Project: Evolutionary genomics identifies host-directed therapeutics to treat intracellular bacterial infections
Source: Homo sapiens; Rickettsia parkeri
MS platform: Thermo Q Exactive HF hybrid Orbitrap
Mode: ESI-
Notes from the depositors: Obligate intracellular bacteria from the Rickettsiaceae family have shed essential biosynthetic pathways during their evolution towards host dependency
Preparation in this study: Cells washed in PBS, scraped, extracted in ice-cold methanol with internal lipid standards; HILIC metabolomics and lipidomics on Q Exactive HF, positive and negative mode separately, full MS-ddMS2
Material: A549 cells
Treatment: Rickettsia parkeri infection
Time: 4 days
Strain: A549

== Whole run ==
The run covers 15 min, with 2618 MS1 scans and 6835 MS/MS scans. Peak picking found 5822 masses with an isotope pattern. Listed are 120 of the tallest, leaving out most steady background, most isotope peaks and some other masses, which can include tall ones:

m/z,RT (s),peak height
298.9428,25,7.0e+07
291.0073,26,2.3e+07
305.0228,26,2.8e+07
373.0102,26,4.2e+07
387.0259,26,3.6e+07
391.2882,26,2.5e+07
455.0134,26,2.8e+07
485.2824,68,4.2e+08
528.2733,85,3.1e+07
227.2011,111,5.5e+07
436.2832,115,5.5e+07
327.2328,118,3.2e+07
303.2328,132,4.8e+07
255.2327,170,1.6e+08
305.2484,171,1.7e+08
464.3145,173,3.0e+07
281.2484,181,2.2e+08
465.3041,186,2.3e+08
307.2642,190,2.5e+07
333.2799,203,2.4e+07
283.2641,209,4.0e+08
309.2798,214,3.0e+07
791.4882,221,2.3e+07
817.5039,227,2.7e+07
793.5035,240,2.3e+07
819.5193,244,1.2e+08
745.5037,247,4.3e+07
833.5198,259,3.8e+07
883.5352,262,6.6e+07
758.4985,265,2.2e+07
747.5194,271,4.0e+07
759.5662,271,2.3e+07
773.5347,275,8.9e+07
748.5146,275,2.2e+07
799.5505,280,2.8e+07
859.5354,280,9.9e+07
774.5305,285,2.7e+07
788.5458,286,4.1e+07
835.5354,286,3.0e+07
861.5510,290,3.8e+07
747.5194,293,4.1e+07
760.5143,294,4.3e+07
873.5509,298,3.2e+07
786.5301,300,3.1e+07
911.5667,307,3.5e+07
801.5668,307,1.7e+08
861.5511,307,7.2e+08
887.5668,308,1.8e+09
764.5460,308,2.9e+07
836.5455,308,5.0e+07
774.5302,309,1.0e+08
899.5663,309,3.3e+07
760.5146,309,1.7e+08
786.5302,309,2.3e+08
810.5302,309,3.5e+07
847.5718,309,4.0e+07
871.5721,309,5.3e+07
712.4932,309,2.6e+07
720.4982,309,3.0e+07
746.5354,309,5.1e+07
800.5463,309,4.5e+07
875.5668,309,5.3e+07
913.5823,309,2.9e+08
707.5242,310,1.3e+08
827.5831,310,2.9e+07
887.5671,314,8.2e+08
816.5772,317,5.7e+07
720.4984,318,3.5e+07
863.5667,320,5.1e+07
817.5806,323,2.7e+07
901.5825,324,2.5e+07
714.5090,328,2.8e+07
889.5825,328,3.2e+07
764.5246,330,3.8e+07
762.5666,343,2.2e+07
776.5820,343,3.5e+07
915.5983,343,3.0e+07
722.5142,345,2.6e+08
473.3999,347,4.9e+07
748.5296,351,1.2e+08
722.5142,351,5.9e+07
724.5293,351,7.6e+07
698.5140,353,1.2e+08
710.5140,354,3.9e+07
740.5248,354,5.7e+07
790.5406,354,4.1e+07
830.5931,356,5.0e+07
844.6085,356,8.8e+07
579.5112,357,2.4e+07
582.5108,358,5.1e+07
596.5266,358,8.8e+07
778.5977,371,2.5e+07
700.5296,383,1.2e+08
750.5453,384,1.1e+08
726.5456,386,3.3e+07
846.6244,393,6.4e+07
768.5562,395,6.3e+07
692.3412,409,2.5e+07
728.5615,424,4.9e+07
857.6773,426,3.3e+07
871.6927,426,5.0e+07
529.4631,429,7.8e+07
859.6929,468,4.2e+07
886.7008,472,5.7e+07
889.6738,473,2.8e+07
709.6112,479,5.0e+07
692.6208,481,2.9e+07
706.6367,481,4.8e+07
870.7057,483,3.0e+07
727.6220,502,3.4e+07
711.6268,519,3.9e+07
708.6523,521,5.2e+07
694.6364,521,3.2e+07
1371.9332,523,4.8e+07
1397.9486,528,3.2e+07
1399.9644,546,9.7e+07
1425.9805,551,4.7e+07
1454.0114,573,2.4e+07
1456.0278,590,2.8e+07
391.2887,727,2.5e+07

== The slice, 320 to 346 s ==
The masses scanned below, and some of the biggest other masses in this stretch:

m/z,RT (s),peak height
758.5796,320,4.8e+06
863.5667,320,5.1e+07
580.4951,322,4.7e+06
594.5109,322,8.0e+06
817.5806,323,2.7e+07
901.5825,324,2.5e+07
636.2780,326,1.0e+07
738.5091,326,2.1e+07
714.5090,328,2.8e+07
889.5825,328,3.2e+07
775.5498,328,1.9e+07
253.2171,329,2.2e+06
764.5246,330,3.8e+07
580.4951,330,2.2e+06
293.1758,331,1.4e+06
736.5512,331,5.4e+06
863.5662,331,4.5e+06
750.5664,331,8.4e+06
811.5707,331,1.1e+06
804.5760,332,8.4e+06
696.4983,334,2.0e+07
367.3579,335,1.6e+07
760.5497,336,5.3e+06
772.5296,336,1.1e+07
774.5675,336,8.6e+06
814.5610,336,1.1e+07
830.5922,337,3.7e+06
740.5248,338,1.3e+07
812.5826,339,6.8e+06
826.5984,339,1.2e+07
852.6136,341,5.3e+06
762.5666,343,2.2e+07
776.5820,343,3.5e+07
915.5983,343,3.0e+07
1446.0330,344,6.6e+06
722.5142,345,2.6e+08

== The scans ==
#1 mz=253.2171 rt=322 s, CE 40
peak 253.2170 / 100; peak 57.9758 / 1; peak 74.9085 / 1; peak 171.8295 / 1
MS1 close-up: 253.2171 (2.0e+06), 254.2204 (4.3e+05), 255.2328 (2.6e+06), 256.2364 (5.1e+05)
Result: Ion formula probably C16H29O2-. This scan alone may not settle the call.

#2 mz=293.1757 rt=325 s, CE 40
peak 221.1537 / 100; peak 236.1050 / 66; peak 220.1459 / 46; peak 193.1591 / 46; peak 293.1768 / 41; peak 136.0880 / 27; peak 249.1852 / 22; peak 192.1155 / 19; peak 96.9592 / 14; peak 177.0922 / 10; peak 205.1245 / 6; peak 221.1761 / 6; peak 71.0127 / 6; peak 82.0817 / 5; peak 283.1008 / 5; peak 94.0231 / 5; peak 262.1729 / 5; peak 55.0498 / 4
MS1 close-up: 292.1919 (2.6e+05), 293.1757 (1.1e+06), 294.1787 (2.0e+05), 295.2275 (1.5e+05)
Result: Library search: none. No formula scored well. Losses from the precursor: CO2 to 249.1852.

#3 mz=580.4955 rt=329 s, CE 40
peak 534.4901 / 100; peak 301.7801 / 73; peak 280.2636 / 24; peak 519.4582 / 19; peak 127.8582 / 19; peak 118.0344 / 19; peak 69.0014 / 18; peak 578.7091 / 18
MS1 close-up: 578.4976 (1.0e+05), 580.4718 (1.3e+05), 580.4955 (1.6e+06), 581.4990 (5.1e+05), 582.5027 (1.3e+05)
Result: Ion formula probably C35H66NO5-. This scan alone may not settle the call. Much of the strong signal is not assigned to this ion.

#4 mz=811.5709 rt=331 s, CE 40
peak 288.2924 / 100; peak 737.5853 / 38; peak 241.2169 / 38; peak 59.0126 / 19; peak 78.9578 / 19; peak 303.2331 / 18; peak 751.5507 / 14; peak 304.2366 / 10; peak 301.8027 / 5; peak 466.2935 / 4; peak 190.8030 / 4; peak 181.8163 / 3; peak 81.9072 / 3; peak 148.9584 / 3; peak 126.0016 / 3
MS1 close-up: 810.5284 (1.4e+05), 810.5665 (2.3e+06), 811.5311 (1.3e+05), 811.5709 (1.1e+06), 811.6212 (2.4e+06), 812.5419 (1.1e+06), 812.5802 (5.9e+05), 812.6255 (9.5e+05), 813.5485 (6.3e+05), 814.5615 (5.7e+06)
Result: Composition C45H81NO9P-; not identified further. The selected precursor is its M+1 isotope peak. The spectrum may be mixed.

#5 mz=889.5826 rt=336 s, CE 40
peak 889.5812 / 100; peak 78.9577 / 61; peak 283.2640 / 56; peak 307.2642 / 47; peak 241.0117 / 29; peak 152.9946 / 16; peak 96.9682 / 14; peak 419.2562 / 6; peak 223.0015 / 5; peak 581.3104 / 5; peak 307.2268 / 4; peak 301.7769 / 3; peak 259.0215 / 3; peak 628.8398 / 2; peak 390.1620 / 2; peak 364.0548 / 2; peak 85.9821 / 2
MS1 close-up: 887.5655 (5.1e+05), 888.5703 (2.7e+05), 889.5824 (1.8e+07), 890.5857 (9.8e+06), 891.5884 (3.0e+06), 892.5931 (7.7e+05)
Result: The fragments point to phosphatidylinositol: PI 18:0_20:2, C47H87O13P, [M-H]-.
Peak assignments:
  223.0015 C6H8O7P-
  241.0117 C6H10O8P-
  259.0215 C6H12O9P-
  283.2640 C18H35O2-
  307.2268 C19H31O3-
  307.2642 C20H35O2-
  419.2562 C21H40O6P-
  581.3104 C27H50O11P-
  889.5812 C47H86O13P- precursor

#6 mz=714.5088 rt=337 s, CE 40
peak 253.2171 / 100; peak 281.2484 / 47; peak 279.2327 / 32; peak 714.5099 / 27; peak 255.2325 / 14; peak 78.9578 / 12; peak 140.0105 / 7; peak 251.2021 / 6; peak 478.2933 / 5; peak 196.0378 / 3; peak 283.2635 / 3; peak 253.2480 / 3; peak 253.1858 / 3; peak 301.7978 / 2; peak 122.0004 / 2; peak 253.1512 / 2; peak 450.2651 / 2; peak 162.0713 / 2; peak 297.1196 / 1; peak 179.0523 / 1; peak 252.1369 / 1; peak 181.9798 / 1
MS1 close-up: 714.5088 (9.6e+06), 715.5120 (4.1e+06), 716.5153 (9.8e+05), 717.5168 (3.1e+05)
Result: Lipid: PE 16:1_18:1 (C39H74NO8P, [M-H]-).
Peak assignments:
  251.2021 C16H27O2-
  253.2171 C16H29O2-
  255.2325 C16H31O2-
  279.2327 C18H31O2-
  281.2484 C18H33O2-
  478.2933 C23H45NO7P-
  714.5099 C39H73NO8P- precursor

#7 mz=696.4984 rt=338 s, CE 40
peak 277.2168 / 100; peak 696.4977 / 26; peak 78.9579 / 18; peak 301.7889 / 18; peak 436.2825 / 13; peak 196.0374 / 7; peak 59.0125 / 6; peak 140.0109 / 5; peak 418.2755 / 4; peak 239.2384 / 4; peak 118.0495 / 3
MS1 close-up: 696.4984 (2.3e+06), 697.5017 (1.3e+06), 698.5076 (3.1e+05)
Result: Likely formula C39H72NO7P ([M-H]-, ion C39H71NO7P-). (p = 0.97). Class: Glycerophospholipids.
Peak assignments:
  140.0109 C2H7NO4P-
  196.0374 C5H11NO5P-
  277.2168 C18H29O2-
  436.2825 C21H43NO6P-
  696.4977 C39H71NO7P- precursor

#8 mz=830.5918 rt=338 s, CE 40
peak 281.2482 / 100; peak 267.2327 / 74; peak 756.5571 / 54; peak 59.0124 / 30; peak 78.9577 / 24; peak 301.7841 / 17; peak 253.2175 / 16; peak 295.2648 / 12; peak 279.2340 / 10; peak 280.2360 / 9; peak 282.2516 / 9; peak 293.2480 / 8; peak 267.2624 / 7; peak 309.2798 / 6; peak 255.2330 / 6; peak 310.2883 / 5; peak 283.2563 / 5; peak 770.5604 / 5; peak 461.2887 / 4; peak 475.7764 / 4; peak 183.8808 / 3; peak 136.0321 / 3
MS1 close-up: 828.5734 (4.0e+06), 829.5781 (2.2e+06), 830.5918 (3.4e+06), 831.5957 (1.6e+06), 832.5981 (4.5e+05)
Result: [M+CH3COO]- of PC 17:1_18:1, C43H82NO8P (rule-based lipid annotation).
Peak assignments:
  253.2175 C16H29O2-
  255.2330 C16H31O2-
  267.2327 C17H31O2-
  281.2482 C18H33O2-
  293.2480 C19H33O2-
  295.2648 C19H35O2-
  309.2798 C20H37O2-

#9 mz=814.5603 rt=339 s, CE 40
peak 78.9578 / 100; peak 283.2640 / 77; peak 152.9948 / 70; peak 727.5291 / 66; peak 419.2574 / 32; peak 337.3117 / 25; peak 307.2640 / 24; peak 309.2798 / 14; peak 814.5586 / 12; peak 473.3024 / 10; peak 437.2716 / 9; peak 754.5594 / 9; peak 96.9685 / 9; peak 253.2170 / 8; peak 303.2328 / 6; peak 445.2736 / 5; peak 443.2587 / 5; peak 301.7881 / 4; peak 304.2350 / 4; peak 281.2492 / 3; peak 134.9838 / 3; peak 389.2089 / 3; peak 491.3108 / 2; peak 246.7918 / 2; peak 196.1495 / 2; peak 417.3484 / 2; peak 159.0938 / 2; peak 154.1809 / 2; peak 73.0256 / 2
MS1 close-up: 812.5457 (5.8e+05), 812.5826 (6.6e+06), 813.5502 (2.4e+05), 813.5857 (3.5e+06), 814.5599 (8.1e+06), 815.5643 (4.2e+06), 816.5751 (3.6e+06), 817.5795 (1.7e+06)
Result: Lipid: PS 38:2 (C44H82NO10P, [M-H]-).
Peak assignments:
  152.9948 C3H6O5P-
  253.2170 C16H29O2-
  283.2640 C18H35O2-
  303.2328 C20H31O2-
  307.2640 C20H35O2-
  309.2798 C20H37O2-
  337.3117 C22H41O2-
  443.2587 C30H35O3-
  445.2736 C30H37O3-
  473.3024 C25H46O6P-
  727.5291 C41H76O8P- (C3H5NO2 lost)
  814.5586 C44H81NO10P- precursor

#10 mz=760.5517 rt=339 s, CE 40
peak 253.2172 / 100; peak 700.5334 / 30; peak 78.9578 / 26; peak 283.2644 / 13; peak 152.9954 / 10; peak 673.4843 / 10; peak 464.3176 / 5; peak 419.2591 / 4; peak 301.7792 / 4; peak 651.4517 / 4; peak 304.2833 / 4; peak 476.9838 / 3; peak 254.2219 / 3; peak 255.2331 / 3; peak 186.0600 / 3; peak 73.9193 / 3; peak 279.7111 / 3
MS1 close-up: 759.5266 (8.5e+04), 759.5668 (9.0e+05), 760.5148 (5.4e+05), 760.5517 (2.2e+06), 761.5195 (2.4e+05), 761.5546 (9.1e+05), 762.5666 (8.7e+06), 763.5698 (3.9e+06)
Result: Likely formula C40H78NO7P ([M+HCOO]-, ion C41H79NO9P-). (p = 0.89). Class: Glycerophospholipids.
Peak assignments:
  152.9954 C3H6O5P-
  253.2172 C16H29O2-
  283.2644 C18H35O2-

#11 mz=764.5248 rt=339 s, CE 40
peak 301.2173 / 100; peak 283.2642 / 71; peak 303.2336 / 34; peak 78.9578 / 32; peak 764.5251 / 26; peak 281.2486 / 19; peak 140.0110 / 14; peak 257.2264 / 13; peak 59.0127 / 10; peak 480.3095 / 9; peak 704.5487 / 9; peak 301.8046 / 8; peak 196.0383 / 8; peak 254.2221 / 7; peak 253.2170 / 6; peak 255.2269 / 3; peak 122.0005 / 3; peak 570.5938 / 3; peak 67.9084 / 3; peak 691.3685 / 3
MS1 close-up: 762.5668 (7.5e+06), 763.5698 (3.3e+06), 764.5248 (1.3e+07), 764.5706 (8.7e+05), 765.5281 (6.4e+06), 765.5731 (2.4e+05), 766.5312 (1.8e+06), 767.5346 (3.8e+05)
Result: PE 18:0_20:5, C43H76NO8P, [M-H]-; phosphatidylethanolamine by its class-specific fragments.
Peak assignments:
  140.0110 C2H7NO4P-
  196.0383 C5H11NO5P-
  253.2170 C16H29O2-
  257.2264 C19H29-
  281.2486 C18H33O2-
  283.2642 C18H35O2-
  301.2173 C20H29O2-
  480.3095 C23H47NO7P-
  764.5251 C43H75NO8P- precursor

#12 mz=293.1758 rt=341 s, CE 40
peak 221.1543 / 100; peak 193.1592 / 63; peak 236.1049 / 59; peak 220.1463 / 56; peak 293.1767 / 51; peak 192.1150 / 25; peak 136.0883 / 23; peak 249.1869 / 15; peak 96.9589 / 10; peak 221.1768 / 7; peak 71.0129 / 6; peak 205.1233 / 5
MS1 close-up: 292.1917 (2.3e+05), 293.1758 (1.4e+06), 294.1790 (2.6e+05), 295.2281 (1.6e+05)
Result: Level 4: C17H25O4-.
Peak assignments:
  71.0129 C3H3O2-
  136.0883 C9H12O-•
  192.1150 C12H16O2-•
  193.1592 C13H21O-
  205.1233 C13H17O2- (C4H8O2 lost)
  220.1463 C14H20O2-•
  221.1543 C14H21O2- (C3H4O2 lost)
  236.1049 C13H16O4-•
  293.1767 C17H25O4- precursor

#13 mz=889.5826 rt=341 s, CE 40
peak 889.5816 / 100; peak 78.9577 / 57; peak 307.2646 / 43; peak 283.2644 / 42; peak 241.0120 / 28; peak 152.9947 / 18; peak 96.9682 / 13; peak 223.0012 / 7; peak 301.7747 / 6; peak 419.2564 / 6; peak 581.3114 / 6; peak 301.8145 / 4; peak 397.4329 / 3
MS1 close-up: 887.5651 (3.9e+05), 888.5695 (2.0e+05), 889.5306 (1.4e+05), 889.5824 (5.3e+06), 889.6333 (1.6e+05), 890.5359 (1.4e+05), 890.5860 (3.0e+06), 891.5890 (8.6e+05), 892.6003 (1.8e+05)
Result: phosphatidylinositol; PI 18:0_20:2; C47H87O13P; [M-H]-.
Peak assignments:
  152.9947 C3H6O5P-
  223.0012 C6H8O7P-
  241.0120 C6H10O8P-
  283.2644 C18H35O2-
  307.2646 C20H35O2-
  419.2564 C21H40O6P-
  889.5816 C47H86O13P- precursor

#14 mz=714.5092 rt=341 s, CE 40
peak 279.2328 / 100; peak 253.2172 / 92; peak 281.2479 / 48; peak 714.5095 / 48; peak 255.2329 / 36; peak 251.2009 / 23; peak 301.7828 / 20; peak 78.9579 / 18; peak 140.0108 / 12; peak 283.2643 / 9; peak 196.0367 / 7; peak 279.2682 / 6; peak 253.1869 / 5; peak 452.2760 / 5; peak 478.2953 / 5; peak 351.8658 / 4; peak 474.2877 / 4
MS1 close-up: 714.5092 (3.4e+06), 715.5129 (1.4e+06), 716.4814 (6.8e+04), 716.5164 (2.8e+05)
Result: Lipid: PE 34:2 (C39H74NO8P, [M-H]-). Only the total of carbons and double bonds is known.
Peak assignments:
  140.0108 C2H7NO4P-
  251.2009 C16H27O2-
  253.2172 C16H29O2-
  255.2329 C16H31O2-
  279.2328 C18H31O2-
  279.2682 C19H35O-
  281.2479 C18H33O2-
  283.2643 C18H35O2-
  714.5095 C39H73NO8P- precursor

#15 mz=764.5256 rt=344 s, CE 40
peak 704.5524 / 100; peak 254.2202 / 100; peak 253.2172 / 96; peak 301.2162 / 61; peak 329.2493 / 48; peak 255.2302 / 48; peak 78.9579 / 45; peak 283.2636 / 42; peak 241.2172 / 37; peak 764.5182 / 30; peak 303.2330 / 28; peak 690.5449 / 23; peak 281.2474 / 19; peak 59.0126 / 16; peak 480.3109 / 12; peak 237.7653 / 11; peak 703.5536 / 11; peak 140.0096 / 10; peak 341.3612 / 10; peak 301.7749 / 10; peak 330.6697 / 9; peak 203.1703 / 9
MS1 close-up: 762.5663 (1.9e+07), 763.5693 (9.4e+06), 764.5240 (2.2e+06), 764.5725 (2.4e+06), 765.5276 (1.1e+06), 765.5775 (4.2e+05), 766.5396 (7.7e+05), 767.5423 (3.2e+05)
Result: Composition C43H75NO8P-; not identified further. The spectrum may be mixed.

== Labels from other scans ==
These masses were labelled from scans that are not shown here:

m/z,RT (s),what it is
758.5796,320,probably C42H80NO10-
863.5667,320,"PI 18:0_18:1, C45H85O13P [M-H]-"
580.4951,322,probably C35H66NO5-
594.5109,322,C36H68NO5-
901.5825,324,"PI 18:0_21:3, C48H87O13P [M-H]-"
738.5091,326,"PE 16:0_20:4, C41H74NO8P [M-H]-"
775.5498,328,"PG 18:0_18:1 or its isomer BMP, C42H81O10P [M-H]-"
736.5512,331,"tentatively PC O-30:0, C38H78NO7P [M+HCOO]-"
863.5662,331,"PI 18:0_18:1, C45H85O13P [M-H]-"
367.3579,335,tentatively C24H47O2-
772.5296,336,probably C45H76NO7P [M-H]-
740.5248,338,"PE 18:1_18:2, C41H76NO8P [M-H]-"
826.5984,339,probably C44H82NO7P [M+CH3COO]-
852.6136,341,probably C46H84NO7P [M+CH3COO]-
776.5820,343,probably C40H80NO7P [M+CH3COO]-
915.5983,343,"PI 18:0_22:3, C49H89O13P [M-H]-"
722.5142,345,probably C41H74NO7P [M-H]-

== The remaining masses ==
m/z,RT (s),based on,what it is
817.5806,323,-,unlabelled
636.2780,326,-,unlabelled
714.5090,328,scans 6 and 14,"PE 16:1_18:1, C39H74NO8P [M-H]-"
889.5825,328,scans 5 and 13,"PI 18:0_20:2, C47H87O13P [M-H]-"
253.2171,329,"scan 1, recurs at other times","tentatively C16H29O2- (perhaps background, or a peak's tail)"
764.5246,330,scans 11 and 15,"PE 18:0_20:5, C43H76NO8P [M-H]-"
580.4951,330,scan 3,tentatively C35H66NO5- (the spectrum may be mixed)
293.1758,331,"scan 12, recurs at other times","C17H25O4- (perhaps background, or a peak's tail)"
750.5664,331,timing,probably [M+CH3COO]- of the molecule that gives 736.5512 (tentatively PC O-30:0)
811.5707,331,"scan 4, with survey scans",probably an isotope peak of 810.5668
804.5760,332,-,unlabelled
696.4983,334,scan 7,probably C39H72NO7P [M-H]-
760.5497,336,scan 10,probably C40H78NO7P [M+HCOO]-
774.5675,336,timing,probably [M+CH3COO]- of the molecule that gives 760.5497 (C40H78NO7P)
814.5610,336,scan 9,"PS 38:2, C44H82NO10P [M-H]-"
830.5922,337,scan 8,"PC 17:1_18:1, C43H82NO8P [M+CH3COO]-"
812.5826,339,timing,probably [M+HCOO]- of the molecule that gives 826.5984 (C44H82NO7P)
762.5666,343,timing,probably [M+HCOO]- of the molecule that gives 776.5820 (C40H80NO7P)
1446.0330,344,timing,probably [2M-H]- of the molecule that gives 722.5142 (C41H74NO7P)

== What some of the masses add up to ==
- At 331 s, 2 masses probably come from one molecule, tentatively PC O-30:0 (C38H78NO7P): 736.5512 [M+HCOO]- and 750.5664 [M+CH3COO]-.
- At 336 s, 2 masses probably come from one molecule, C40H78NO7P: 760.5497 [M+HCOO]- and 774.5675 [M+CH3COO]-.
- At 339 s, 2 masses probably come from one molecule, C44H82NO7P: 826.5984 [M+CH3COO]- and 812.5826 [M+HCOO]-.
- At 343 s, 2 masses probably come from one molecule, C40H80NO7P: 776.5820 [M+CH3COO]- and 762.5666 [M+HCOO]-.
- At 345 s, 2 masses probably come from one molecule, C41H74NO7P: 722.5142 [M-H]- and 1446.0330 [2M-H]-.